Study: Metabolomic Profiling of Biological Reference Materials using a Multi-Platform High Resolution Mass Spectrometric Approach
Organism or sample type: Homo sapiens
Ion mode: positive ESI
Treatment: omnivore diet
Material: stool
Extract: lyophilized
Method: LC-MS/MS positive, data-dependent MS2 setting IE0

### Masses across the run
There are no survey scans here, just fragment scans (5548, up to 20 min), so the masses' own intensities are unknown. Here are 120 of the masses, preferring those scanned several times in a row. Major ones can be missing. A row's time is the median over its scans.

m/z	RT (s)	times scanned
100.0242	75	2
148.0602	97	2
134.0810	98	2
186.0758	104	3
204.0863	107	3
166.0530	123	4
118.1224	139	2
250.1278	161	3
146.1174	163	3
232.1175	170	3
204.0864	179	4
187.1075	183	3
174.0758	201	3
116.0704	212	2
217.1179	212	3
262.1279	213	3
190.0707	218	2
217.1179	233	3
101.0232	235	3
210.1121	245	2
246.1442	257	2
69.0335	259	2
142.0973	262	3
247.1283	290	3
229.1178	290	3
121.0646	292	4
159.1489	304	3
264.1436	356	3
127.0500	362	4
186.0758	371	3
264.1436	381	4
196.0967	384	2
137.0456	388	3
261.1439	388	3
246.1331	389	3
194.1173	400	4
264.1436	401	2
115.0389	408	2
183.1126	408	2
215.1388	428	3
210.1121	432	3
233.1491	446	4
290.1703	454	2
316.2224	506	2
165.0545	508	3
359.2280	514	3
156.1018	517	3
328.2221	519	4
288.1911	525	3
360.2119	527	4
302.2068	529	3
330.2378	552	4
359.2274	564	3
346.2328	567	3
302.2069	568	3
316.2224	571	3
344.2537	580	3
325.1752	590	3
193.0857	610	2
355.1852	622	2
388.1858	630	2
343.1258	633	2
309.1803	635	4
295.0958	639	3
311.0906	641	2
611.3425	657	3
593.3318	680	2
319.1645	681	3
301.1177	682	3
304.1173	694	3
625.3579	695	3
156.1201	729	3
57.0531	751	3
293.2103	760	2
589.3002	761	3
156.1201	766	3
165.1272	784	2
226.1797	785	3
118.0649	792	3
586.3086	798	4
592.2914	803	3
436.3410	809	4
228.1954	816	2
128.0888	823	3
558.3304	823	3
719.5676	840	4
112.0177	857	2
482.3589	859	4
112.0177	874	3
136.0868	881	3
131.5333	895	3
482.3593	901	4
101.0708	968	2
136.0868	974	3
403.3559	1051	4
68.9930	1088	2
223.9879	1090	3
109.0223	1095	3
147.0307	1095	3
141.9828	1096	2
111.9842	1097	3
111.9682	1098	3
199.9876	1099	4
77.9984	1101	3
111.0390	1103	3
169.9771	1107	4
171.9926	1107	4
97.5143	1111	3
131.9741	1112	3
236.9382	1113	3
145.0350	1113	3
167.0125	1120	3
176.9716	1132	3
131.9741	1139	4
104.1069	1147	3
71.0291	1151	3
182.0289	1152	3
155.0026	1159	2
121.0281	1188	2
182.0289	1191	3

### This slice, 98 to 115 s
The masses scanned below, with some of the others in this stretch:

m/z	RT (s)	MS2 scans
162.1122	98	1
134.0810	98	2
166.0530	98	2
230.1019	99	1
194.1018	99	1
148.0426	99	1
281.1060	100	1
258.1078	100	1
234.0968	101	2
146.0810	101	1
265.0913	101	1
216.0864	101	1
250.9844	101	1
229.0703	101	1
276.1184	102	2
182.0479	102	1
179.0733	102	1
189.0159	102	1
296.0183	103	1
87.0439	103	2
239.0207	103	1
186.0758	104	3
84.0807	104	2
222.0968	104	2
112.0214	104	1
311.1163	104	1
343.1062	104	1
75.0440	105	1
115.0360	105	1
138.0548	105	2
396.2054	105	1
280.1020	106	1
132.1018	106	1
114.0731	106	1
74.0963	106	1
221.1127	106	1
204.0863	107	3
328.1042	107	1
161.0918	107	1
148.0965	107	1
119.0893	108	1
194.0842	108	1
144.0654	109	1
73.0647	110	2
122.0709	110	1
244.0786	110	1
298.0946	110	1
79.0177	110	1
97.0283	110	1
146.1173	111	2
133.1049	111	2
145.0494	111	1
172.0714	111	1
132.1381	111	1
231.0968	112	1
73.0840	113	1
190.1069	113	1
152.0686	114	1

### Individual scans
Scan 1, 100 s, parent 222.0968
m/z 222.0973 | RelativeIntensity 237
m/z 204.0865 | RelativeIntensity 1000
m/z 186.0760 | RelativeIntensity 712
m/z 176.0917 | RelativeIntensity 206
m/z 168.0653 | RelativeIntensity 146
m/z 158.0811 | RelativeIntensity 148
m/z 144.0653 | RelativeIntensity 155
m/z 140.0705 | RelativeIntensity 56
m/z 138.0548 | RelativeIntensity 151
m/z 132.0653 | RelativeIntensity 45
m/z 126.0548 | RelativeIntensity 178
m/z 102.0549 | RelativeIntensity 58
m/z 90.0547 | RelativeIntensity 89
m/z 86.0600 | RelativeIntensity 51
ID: Likely formula C8H15NO6 ([M+H]+, ion C8H16NO6+).
Fragment ions:
  m/z 222.0973 C8H16NO6+ precursor
  m/z 204.0865 C8H14NO5+ (H2O lost)
  m/z 186.0760 C8H12NO4+ (2 H2O lost)
  m/z 176.0917 C7H14NO4+ (CH2O2 lost)
  m/z 168.0653 C8H10NO3+ (3 H2O lost)
  m/z 158.0811 C7H12NO3+ (CH2O2 + H2O lost)
  m/z 144.0653 C6H10NO3+ (C2H6O3 lost)
  m/z 140.0705 C7H10NO2+
  m/z 138.0548 C7H8NO2+
  m/z 132.0653 C5H10NO3+ (C3H6O3 lost)
  m/z 126.0548 C6H8NO2+
  m/z 102.0549 C4H8NO2+
  m/z 90.0547 C3H8NO2+
  m/z 86.0600 C4H8NO+

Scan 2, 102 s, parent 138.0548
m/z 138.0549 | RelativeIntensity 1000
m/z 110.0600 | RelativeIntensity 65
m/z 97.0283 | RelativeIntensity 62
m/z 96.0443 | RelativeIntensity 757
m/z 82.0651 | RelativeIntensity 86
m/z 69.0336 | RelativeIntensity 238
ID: Ion formula C7H8NO2+; adduct and structure open. Possibly formed in the source.
Fragment ions:
  m/z 138.0549 C7H8NO2+ precursor
  m/z 110.0600 C6H8NO+ (CO lost)
  m/z 97.0283 C5H5O2+ (C2H3N lost)
  m/z 96.0443 C5H6NO+ (C2H2O lost)
  m/z 82.0651 C5H8N+ (C2O2 lost)
  m/z 69.0336 C4H5O+ (C3H3NO lost)

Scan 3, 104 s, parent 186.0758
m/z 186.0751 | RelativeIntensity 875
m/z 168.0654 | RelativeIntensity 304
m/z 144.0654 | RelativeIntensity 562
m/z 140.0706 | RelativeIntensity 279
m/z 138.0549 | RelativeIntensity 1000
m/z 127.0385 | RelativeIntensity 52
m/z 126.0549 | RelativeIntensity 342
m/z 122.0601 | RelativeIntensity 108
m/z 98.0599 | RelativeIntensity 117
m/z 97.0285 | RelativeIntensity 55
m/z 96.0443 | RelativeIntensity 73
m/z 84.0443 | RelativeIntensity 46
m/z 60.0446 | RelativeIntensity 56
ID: Comes out with scan 1, and the two masses fit one molecule, C8H15NO6, as [M+H]+ there and [M+H-2H2O]+ here. So this ion is probably C8H12NO4+.
Fragment ions:
  m/z 186.0751 C8H12NO4+ precursor
  m/z 168.0654 C8H10NO3+ (H2O lost)
  m/z 144.0654 C6H10NO3+ (C2H2O lost)
  m/z 140.0706 C7H10NO2+ (CH2O2 lost)
  m/z 138.0549 C7H8NO2+ (CH4O2 lost)
  m/z 127.0385 C6H7O3+ (C2H5NO lost)
  m/z 126.0549 C6H8NO2+ (C2H4O2 lost)
  m/z 122.0601 C7H8NO+ (CH2O2 + H2O lost)
  m/z 98.0599 C5H8NO+ (C3H4O3 lost)
  m/z 97.0285 C5H5O2+ (C3H7NO2 lost)
  m/z 96.0443 C5H6NO+ (C3H6O3 lost)
  m/z 84.0443 C4H6NO+
  m/z 60.0446 C2H6NO+

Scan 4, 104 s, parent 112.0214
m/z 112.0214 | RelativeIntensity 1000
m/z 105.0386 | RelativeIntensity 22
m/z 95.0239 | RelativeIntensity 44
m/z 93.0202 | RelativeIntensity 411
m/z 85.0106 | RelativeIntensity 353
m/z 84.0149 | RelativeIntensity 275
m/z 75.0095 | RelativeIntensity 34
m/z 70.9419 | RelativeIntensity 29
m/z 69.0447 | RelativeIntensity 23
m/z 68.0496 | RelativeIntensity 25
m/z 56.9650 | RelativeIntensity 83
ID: Best ion formula, uncertain: C5H6NS+.

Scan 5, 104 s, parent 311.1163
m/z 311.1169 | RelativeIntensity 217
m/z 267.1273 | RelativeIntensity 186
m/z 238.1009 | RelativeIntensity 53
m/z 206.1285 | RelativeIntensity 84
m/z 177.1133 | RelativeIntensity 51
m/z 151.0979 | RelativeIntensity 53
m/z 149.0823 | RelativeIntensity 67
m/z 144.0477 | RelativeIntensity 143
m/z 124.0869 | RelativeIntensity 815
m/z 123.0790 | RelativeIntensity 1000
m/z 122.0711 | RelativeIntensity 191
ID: Best ion formula, uncertain: C11H20NO9+. What was isolated is the M+1 isotope of that ion.

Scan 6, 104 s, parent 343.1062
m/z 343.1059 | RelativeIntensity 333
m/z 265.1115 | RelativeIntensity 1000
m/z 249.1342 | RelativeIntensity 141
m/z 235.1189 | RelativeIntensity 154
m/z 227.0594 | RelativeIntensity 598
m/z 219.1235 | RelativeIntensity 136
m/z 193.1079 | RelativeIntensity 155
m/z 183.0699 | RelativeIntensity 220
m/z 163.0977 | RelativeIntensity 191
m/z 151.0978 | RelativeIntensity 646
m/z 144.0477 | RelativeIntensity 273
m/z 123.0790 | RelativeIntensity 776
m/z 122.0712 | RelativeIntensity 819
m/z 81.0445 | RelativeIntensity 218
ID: Small ions: 163.0977 C8H11N4+, 151.0978 C7H11N4+, 122.0712 C6H8N3+, 81.0445 C4H5N2+. Formula candidates: C13H19N4O5S+ 0.41.

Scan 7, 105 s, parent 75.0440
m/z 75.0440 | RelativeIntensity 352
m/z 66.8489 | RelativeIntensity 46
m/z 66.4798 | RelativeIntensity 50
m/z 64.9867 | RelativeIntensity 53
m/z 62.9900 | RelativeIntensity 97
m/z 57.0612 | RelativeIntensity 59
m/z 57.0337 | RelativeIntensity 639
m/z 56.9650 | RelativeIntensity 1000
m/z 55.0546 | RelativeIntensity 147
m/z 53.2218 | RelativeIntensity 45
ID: Ion formula C3H7O2+; adduct and structure open. This scan alone may not settle the call.

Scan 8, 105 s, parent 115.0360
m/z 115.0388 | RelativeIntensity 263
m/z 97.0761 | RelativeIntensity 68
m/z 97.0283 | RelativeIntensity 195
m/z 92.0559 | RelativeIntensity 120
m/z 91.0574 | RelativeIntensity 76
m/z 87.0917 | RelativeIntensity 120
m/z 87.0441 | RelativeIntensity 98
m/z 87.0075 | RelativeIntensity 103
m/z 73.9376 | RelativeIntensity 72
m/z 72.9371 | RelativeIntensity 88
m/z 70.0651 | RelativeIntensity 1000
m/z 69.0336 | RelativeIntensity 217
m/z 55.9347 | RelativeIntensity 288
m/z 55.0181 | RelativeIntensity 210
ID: No confident match or formula.

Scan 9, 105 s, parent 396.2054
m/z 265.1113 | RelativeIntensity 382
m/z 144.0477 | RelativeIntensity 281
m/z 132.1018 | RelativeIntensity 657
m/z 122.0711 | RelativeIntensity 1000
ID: Small ions: 132.1018 C6H14NO2+, 122.0711 C6H8N3+. Formula candidates: C18H30N5O3S+ 0.34.

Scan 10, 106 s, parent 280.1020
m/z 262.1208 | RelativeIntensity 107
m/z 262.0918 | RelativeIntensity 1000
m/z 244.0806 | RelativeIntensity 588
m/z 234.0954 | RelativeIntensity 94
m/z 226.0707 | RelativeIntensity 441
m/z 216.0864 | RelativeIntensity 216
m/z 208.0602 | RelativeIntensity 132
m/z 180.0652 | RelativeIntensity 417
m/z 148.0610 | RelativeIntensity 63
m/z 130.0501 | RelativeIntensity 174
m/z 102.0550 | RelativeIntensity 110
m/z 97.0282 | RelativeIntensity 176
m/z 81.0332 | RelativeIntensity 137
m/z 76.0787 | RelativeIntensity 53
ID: Likely formula C10H17NO8 ([M+H]+, ion C10H18NO8+). Likely class: Carboxylic acids and derivatives.
Fragment ions:
  m/z 262.0918 C10H16NO7+ (H2O lost)
  m/z 244.0806 C10H14NO6+ (2 H2O lost)
  m/z 226.0707 C10H12NO5+ (3 H2O lost)
  m/z 216.0864 C9H14NO5+ (CH2O2 + H2O lost)
  m/z 208.0602 C10H10NO4+
  m/z 180.0652 C9H10NO3+
  m/z 148.0610 C5H10NO4+
  m/z 130.0501 C5H8NO3+
  m/z 102.0550 C4H8NO2+
  m/z 97.0282 C5H5O2+
  m/z 81.0332 C5H5O+
Chance of each structure for C10H17NO8 [M+H]+:
  O=C(O)CCC(NCC1(O)OCC(O)C1O)C(=O)O (in silico) (7%)
  O=C(O)CCC(NCC(=O)C(O)C(O)CO)C(=O)O (in silico) (4%)
  NC(CCC(=O)O)C(=O)OCC1OC(O)C(O)C1O (4%)
  other (85%)

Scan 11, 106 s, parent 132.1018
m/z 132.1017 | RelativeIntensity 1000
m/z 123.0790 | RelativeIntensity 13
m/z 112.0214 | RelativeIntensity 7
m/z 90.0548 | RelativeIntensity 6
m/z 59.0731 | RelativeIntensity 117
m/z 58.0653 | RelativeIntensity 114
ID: Likely formula C6H13NO2 ([M+H]+, ion C6H14NO2+).
Fragment ions:
  m/z 132.1017 C6H14NO2+ precursor
  m/z 90.0548 C3H8NO2+ (C3H6 lost)
  m/z 58.0653 C3H8N+ (C3H6O2 lost)
Chance of each structure for C6H13NO2 [M+H]+:
  Alanine betaine, CC(C(=O)[O-])[N+](C)(C)C (28%)
  other (72%)

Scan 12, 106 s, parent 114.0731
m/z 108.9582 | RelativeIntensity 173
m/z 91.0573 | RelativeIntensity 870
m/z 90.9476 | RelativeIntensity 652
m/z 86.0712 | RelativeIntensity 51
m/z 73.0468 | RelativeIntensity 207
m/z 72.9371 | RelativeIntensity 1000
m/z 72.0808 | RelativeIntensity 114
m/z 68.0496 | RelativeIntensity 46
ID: Unassigned.

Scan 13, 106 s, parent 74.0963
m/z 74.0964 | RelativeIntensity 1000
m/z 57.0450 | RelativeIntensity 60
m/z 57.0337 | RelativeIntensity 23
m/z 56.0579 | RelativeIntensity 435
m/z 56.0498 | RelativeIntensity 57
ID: Best ion formula, uncertain: C4H12N+.

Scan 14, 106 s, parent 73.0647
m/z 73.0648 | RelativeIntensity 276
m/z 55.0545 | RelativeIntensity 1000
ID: Likely formula C4H8O ([M+H]+, ion C4H9O+). Likely class: Organooxygen compounds.
Fragment ions:
  m/z 73.0648 C4H9O+ precursor
  m/z 55.0545 C4H7+ (H2O lost)
Chance of each structure for C4H8O [M+H]+:
  Butanone, CCC(C)=O (29%)
  2-methylpropanal, CC(C)C=O (11%)
  other (60%)

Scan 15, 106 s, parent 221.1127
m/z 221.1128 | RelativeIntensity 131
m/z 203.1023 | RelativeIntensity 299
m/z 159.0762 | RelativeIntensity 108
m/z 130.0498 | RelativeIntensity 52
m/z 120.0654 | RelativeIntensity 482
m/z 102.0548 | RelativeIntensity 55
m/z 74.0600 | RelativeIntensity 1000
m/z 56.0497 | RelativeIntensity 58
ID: Tentatively threonyl-threonine, CC(O)C(N)C(=O)NC(C(=O)O)C(C)O or a related isomer (C8H16N2O5, [M+H]+). Likely class: Carboxylic acids and derivatives.
Fragment ions:
  m/z 221.1128 C8H17N2O5+ precursor
  m/z 203.1023 C8H15N2O4+ (H2O lost)
  m/z 159.0762 C6H11N2O3+ (C2H6O2 lost)
  m/z 130.0498 C5H8NO3+ (C3H9NO2 lost)
  m/z 120.0654 C4H10NO3+
  m/z 102.0548 C4H8NO2+
  m/z 74.0600 C3H8NO+
  m/z 56.0497 C3H6N+

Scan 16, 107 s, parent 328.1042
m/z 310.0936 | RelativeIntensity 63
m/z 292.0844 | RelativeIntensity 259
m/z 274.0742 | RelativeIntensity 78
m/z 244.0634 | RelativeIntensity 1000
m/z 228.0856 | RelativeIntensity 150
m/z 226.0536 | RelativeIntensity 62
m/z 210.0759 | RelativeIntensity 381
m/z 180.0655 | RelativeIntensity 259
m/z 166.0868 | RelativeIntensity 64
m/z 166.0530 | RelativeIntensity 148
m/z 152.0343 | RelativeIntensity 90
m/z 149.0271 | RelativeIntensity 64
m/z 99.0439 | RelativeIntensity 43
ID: Likely formula C11H21NO8S ([M+H]+, ion C11H22NO8S+). Likely class: Carboxylic acids and derivatives.
Fragment ions:
  m/z 292.0844 C11H18NO6S+ (2 H2O lost)
  m/z 274.0742 C11H16NO5S+ (3 H2O lost)
  m/z 244.0634 C10H14NO4S+
  m/z 228.0856 C10H14NO5+
  m/z 226.0536 C10H12NO3S+
  m/z 210.0759 C10H12NO4+
  m/z 180.0655 C9H10NO3+
  m/z 166.0868 C9H12NO2+
  m/z 166.0530 C5H12NO3S+
  m/z 152.0343 C7H6NO3+
  m/z 149.0271 C5H9O3S+
  m/z 99.0439 C5H7O2+
Chance of each structure for C11H21NO8S [M+H]+:
  CS(=O)CCC(NCC(=O)C(O)C(O)C(O)CO)C(=O)O (in silico) (13%)
  other (87%)

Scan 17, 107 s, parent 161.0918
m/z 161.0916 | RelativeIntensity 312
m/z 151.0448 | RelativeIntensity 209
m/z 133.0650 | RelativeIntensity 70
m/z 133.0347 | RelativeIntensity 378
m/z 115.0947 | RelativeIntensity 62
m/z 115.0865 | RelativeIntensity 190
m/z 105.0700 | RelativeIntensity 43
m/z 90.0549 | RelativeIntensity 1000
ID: [M+H]+ of C6H12N2O3; probably alanyl-L-alanine, CC(N)C(=O)NC(C)C(=O)O or a near isomer. Likely class: Carboxylic acids and derivatives.
Fragment ions:
  m/z 161.0916 C6H13N2O3+ precursor
  m/z 115.0865 C5H11N2O+ (CH2O2 lost)
  m/z 90.0549 C3H8NO2+ (C3H5NO lost)

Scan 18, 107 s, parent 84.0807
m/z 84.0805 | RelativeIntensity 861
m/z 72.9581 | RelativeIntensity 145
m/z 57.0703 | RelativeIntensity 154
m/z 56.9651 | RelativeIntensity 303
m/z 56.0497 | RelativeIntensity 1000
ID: Ion formula C5H10N+; adduct and structure open. Possibly formed in the source.
Fragment ions:
  m/z 84.0805 C5H10N+ precursor
  m/z 57.0703 C4H9+ (HCN lost)
  m/z 56.0497 C3H6N+ (C2H4 lost)

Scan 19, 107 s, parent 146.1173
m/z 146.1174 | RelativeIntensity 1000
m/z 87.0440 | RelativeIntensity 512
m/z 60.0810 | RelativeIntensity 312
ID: [M]+ of C7H16NO2; best candidate, uncertain: Deoxycarnitine, C[N+](C)(C)CCCC(=O)O.
Fragment ions:
  m/z 146.1174 C7H16NO2+ precursor
  m/z 87.0440 C4H7O2+ (C3H9N lost)
  m/z 60.0810 C3H10N+ (C4H6O2 lost)
Chance of each structure for C7H16NO2 [M]+:
  Deoxycarnitine, C[N+](C)(C)CCCC(=O)O (67%)
  Acetylcholine, CC(=O)OCC[N+](C)(C)C (16%)
  other (17%)

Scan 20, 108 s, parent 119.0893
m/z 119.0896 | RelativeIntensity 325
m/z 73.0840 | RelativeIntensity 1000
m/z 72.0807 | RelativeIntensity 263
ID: Ion formula C5H12NO2+; adduct and structure open. What was isolated is the M+1 isotope of that ion.

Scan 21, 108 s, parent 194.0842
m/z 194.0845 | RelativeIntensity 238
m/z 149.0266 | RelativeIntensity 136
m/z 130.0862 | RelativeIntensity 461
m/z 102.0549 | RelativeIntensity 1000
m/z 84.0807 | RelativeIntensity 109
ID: Likely formula C7H15NO3S ([M+H]+, ion C7H16NO3S+). Likely class: Carboxylic acids and derivatives.
Fragment ions:
  m/z 194.0845 C7H16NO3S+ precursor
  m/z 149.0266 C5H9O3S+ (C2H7N lost)
  m/z 130.0862 C6H12NO2+ (CH4OS lost)
  m/z 102.0549 C4H8NO2+ (C3H8OS lost)
  m/z 84.0807 C5H10N+
Chance of each structure for C7H15NO3S [M+H]+:
  CCNC(CCS(C)=O)C(=O)O (in silico) (19%)
  other (81%)

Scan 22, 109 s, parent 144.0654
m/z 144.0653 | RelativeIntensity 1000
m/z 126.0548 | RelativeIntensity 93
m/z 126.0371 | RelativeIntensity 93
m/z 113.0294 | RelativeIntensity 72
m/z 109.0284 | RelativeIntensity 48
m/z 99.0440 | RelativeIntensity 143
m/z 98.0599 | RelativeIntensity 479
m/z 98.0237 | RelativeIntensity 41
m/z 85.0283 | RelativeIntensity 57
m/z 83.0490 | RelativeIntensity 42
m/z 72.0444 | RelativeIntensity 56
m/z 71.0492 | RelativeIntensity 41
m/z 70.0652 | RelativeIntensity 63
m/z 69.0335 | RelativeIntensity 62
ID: Ion formula C6H10NO3+; adduct and structure open. Possibly formed in the source.
Fragment ions:
  m/z 144.0653 C6H10NO3+ precursor
  m/z 126.0548 C6H8NO2+ (H2O lost)
  m/z 109.0284 C6H5O2+ (H2O + NH3 lost)
  m/z 99.0440 C5H7O2+ (CH3NO lost)
  m/z 98.0599 C5H8NO+ (CH2O2 lost)
  m/z 98.0237 C4H4NO2+ (C2H6O lost)
  m/z 85.0283 C4H5O2+ (C2H5NO lost)
  m/z 83.0490 C5H7O+ (CH3NO2 lost)
  m/z 72.0444 C3H6NO+ (C3H4O2 lost)
  m/z 71.0492 C4H7O+ (C2H3NO2 lost)
  m/z 70.0652 C4H8N+ (C2H2O3 lost)
  m/z 69.0335 C4H5O+ (C2H5NO2 lost)

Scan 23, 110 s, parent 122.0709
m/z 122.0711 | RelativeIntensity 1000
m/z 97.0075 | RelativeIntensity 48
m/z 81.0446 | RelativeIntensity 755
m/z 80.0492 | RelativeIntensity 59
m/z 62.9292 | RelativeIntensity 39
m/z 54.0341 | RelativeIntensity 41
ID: Ion formula C6H8N3+; adduct and structure open.
Fragment ions:
  m/z 122.0711 C6H8N3+ precursor
  m/z 81.0446 C4H5N2+ (C2H3N lost)
  m/z 80.0492 C5H6N+ (CH2N2 lost)
  m/z 54.0341 C3H4N+ (C3H4N2 lost)

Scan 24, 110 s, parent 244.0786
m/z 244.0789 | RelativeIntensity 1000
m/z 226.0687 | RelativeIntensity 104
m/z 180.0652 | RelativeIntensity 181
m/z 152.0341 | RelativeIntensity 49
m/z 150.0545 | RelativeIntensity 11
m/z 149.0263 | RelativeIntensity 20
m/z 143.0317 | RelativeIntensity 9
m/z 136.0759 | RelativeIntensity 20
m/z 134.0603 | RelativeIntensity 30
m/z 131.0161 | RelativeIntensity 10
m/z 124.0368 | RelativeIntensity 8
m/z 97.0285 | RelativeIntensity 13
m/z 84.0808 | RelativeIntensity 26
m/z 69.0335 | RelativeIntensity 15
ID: Ion formula C8H15NNaO6+; adduct and structure open. This ion alone may not settle the call.

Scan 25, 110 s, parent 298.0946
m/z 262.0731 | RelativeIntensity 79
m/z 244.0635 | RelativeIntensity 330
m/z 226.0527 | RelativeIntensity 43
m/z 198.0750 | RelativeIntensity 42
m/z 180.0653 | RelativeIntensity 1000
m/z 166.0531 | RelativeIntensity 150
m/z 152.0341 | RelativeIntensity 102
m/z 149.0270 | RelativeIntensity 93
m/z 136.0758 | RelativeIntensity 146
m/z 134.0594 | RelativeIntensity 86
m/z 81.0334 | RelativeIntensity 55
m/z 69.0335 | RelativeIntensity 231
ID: Likely formula C10H19NO7S ([M+H]+, ion C10H20NO7S+).
Fragment ions:
  m/z 262.0731 C10H16NO5S+ (2 H2O lost)
  m/z 244.0635 C10H14NO4S+ (3 H2O lost)
  m/z 226.0527 C10H12NO3S+
  m/z 198.0750 C9H12NO4+
  m/z 180.0653 C9H10NO3+
  m/z 166.0531 C5H12NO3S+
  m/z 152.0341 C7H6NO3+
  m/z 149.0270 C5H9O3S+
  m/z 136.0758 C8H10NO+
  m/z 134.0594 C8H8NO+
  m/z 81.0334 C5H5O+
  m/z 69.0335 C4H5O+

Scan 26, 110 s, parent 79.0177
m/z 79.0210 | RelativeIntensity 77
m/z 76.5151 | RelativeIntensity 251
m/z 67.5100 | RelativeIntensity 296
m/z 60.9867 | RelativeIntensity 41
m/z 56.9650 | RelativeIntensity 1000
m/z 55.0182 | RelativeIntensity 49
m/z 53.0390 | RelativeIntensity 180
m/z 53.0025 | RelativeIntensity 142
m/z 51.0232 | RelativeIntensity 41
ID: Ion formula C5H3O+; adduct and structure open. Possibly formed in the source. Much of the strong signal is not assigned to this ion.

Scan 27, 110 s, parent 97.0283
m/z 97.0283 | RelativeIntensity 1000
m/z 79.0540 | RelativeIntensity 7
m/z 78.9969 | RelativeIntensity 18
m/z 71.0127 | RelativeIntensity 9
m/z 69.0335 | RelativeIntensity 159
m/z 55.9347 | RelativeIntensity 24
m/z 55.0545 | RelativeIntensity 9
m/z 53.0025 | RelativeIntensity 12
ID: Best ion formula, uncertain: C5H5O2+.
Fragment ions:
  m/z 97.0283 C5H5O2+ precursor
  m/z 71.0127 C3H3O2+ (C2H2 lost)
  m/z 69.0335 C4H5O+ (CO lost)
  m/z 53.0025 C3HO+ (C2H4O lost)
Chance of each structure for C5H4O2 [M+H]+:
  4-Pyrone, O=c1ccocc1 (21%)
  Furfural, O=Cc1ccco1 (5%)
  other (74%)

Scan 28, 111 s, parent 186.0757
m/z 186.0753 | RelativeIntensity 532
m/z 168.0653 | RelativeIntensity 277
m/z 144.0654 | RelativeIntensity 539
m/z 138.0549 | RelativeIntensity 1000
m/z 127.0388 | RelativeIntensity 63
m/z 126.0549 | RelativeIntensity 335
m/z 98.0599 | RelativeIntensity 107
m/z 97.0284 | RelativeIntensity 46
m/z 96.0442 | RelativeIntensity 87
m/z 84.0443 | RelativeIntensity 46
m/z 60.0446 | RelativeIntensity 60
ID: Appears at about the same time as scan 1, and the two masses fit one molecule, C8H15NO6, as [M+H]+ there and [M+H-2H2O]+ here. That would make the ion C8H12NO4+.
Fragment ions:
  m/z 186.0753 C8H12NO4+ precursor
  m/z 168.0653 C8H10NO3+ (H2O lost)
  m/z 144.0654 C6H10NO3+ (C2H2O lost)
  m/z 138.0549 C7H8NO2+ (CH4O2 lost)
  m/z 127.0388 C6H7O3+ (C2H5NO lost)
  m/z 126.0549 C6H8NO2+ (C2H4O2 lost)
  m/z 98.0599 C5H8NO+ (C3H4O3 lost)
  m/z 97.0284 C5H5O2+ (C3H7NO2 lost)
  m/z 96.0442 C5H6NO+ (C3H6O3 lost)
  m/z 84.0443 C4H6NO+
  m/z 60.0446 C2H6NO+

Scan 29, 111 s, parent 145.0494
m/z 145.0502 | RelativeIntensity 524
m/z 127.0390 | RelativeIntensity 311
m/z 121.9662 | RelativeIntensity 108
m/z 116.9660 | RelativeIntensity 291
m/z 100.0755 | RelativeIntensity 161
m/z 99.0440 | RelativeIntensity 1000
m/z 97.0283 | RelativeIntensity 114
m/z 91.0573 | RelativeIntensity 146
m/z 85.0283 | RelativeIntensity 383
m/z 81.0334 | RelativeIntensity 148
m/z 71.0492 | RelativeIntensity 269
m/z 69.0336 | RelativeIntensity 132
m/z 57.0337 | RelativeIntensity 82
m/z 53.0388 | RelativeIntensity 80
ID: Ion formula C6H9O4+; adduct and structure open.
Fragment ions:
  m/z 145.0502 C6H9O4+ precursor
  m/z 127.0390 C6H7O3+ (H2O lost)
  m/z 99.0440 C5H7O2+ (CH2O2 lost)
  m/z 97.0283 C5H5O2+ (CH4O2 lost)
  m/z 85.0283 C4H5O2+ (C2H4O2 lost)
  m/z 81.0334 C5H5O+ (CH2O2 + H2O lost)
  m/z 71.0492 C4H7O+ (C2H2O3 lost)
  m/z 69.0336 C4H5O+ (C2H4O3 lost)
  m/z 57.0337 C3H5O+ (C3H4O3 lost)
  m/z 53.0388 C4H5+ (C2H4O4 lost)

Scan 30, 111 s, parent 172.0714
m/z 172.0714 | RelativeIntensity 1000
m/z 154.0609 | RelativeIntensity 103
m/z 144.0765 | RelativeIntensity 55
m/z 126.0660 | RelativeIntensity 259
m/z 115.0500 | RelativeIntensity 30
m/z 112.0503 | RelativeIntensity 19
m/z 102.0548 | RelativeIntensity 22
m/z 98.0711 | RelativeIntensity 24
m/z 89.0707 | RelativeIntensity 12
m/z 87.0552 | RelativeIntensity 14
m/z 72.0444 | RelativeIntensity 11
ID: Likely formula C6H9N3O3 ([M+H]+, ion C6H10N3O3+). Likely class: Carboxylic acids and derivatives.
Fragment ions:
  m/z 172.0714 C6H10N3O3+ precursor
  m/z 154.0609 C6H8N3O2+ (H2O lost)
  m/z 144.0765 C5H10N3O2+ (CO lost)
  m/z 126.0660 C5H8N3O+ (CH2O2 lost)
  m/z 115.0500 C4H7N2O2+ (C2H3NO lost)
  m/z 112.0503 C4H6N3O+ (C2H4O2 lost)
  m/z 102.0548 C4H8NO2+ (C2H2N2O lost)
  m/z 98.0711 C4H8N3+ (C2H2O3 lost)
  m/z 89.0707 C3H9N2O+ (C3HNO2 lost)
  m/z 87.0552 C3H7N2O+ (C3H3NO2 lost)
  m/z 72.0444 C3H6NO+
Chance of each structure for C6H9N3O3 [M+H]+:
  CN1CC(=O)N(CC(=O)O)C1=N (in silico) (8%)
  2-[(1-methyl-4-oxoimidazolidin-2-ylidene)amino]acetic acid, CN1CC(=O)NC1=NCC(=O)O (in silico) (4%)
  other (88%)

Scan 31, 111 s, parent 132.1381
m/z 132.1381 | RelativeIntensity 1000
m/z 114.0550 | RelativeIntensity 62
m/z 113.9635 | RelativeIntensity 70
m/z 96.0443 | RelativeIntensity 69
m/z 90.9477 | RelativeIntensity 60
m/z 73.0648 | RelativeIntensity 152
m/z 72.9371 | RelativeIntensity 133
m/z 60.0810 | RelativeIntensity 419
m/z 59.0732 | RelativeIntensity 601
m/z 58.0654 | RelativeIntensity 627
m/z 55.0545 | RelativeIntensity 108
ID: Likely formula C7H18NO ([M]+, ion C7H18NO+). Likely class: Organonitrogen compounds.
Fragment ions:
  m/z 132.1381 C7H18NO+ precursor
  m/z 73.0648 C4H9O+ (C3H9N lost)
  m/z 60.0810 C3H10N+ (C4H8O lost)
  m/z 58.0654 C3H8N+ (C4H10O lost)
  m/z 55.0545 C4H7+
Chance of each structure for C7H18NO [M]+:
  2-hydroxybutyl(trimethyl)azanium, CCC(O)C[N+](C)(C)C (39%)
  3-hydroxybutyl(trimethyl)azanium, CC(O)CC[N+](C)(C)C (3%)
  other (58%)

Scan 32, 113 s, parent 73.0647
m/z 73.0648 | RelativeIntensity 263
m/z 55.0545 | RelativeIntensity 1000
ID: Likely formula C4H8O ([M+H]+, ion C4H9O+). Likely class: Organooxygen compounds.
Fragment ions:
  m/z 73.0648 C4H9O+ precursor
  m/z 55.0545 C4H7+ (H2O lost)
Chance of each structure for C4H8O [M+H]+:
  Butanone, CCC(C)=O (14%)
  2-methylpropanal, CC(C)C=O (11%)
  other (75%)

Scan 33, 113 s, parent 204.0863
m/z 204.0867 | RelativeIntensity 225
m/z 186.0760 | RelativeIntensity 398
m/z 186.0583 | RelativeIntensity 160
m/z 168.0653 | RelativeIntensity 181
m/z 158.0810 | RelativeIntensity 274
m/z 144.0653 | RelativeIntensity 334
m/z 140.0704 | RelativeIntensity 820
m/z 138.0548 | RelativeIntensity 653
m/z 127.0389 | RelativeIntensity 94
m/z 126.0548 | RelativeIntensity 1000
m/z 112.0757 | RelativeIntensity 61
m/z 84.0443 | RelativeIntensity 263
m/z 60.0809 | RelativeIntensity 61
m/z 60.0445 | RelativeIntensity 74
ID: This mass peaks at the same time as that of scan 1, and together they fit one molecule, C8H15NO6, as [M+H]+ there and [M+H-H2O]+ here. So this ion is probably C8H14NO5+.
Fragment ions:
  m/z 204.0867 C8H14NO5+ precursor
  m/z 186.0760 C8H12NO4+ (H2O lost)
  m/z 168.0653 C8H10NO3+ (2 H2O lost)
  m/z 158.0810 C7H12NO3+ (CH2O2 lost)
  m/z 144.0653 C6H10NO3+ (C2H4O2 lost)
  m/z 140.0704 C7H10NO2+ (CH2O2 + H2O lost)
  m/z 138.0548 C7H8NO2+
  m/z 127.0389 C6H7O3+ (C2H7NO2 lost)
  m/z 126.0548 C6H8NO2+ (C2H6O3 lost)
  m/z 112.0757 C6H10NO+ (C2H4O4 lost)
  m/z 84.0443 C4H6NO+
  m/z 60.0809 C3H10N+
  m/z 60.0445 C2H6NO+

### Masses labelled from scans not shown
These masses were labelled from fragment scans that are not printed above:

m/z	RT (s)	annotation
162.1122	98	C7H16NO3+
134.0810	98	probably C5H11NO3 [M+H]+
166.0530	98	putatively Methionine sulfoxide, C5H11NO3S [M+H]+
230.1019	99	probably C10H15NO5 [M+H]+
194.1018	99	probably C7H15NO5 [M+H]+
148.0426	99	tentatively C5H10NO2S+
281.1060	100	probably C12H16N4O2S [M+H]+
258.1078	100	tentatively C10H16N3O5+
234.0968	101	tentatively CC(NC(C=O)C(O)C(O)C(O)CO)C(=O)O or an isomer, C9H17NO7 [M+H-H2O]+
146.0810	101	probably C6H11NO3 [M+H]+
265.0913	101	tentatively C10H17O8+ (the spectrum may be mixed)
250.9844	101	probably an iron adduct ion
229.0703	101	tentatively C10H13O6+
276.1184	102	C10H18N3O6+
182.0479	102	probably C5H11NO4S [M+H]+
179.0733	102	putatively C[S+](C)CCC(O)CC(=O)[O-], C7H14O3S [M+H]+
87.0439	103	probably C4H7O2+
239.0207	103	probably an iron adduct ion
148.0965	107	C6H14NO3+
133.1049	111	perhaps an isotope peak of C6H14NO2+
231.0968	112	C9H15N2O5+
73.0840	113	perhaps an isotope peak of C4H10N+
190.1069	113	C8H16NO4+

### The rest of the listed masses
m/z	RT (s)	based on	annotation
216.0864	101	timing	probably [M+H-2H2O]+ of the molecule that gives 234.0968 (tentatively CC(NC(C=O)C(O)C(O)C(O)CO)C(=O)O or an isomer)
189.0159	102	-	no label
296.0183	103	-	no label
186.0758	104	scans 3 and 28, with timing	probably [M+H-2H2O]+ of the molecule that gives 222.0968 (C8H15NO6)
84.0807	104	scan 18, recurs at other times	C5H10N+ (perhaps background, or a peak's tail)
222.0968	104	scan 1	probably C8H15NO6 [M+H]+
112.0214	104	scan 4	tentatively C5H6NS+
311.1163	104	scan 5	perhaps an isotope peak of C11H20NO9+
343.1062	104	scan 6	no label
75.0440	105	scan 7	probably C3H7O2+
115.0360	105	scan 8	no label
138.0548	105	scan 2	C7H8NO2+
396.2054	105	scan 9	no label
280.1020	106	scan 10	probably C10H17NO8 [M+H]+
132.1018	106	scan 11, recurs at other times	probably C6H13NO2 [M+H]+ (perhaps background, or a peak's tail)
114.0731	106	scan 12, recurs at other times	no label (perhaps background, or a peak's tail)
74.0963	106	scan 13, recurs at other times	tentatively C4H12N+ (perhaps background, or a peak's tail)
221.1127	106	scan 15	tentatively threonyl-threonine or an isomer, C8H16N2O5 [M+H]+
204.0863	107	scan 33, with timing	probably [M+H-H2O]+ of the molecule that gives 222.0968 (C8H15NO6)
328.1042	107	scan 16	probably C11H21NO8S [M+H]+
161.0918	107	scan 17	likely alanyl-L-alanine or an isomer, C6H12N2O3 [M+H]+
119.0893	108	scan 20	perhaps an isotope peak of C5H12NO2+
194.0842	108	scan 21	probably C7H15NO3S [M+H]+
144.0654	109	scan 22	C6H10NO3+
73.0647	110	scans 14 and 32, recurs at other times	probably C4H8O [M+H]+ (perhaps background, or a peak's tail)
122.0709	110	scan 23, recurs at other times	C6H8N3+ (perhaps background, or a peak's tail)
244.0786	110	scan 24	probably C8H15NNaO6+
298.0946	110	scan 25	probably C10H19NO7S [M+H]+
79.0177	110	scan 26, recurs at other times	probably C5H3O+ (the spectrum may be mixed) (perhaps background, or a peak's tail)
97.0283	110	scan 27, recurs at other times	tentatively C5H5O2+ (perhaps background, or a peak's tail)
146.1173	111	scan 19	tentatively Deoxycarnitine, C7H16NO2 [M]+
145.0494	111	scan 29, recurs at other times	C6H9O4+ (perhaps background, or a peak's tail)
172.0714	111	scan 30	probably C6H9N3O3 [M+H]+
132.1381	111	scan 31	probably C7H18NO [M]+
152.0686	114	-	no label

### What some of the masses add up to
- At 101 s, 2 masses probably come from one molecule, tentatively CC(NC(C=O)C(O)C(O)C(O)CO)C(=O)O or an isomer (C9H17NO7): 234.0968 [M+H-H2O]+ and 216.0864 [M+H-2H2O]+.
- At 104 s, 3 masses probably come from one molecule, C8H15NO6: 222.0968 [M+H]+, 204.0863 [M+H-H2O]+ and 186.0758 [M+H-2H2O]+.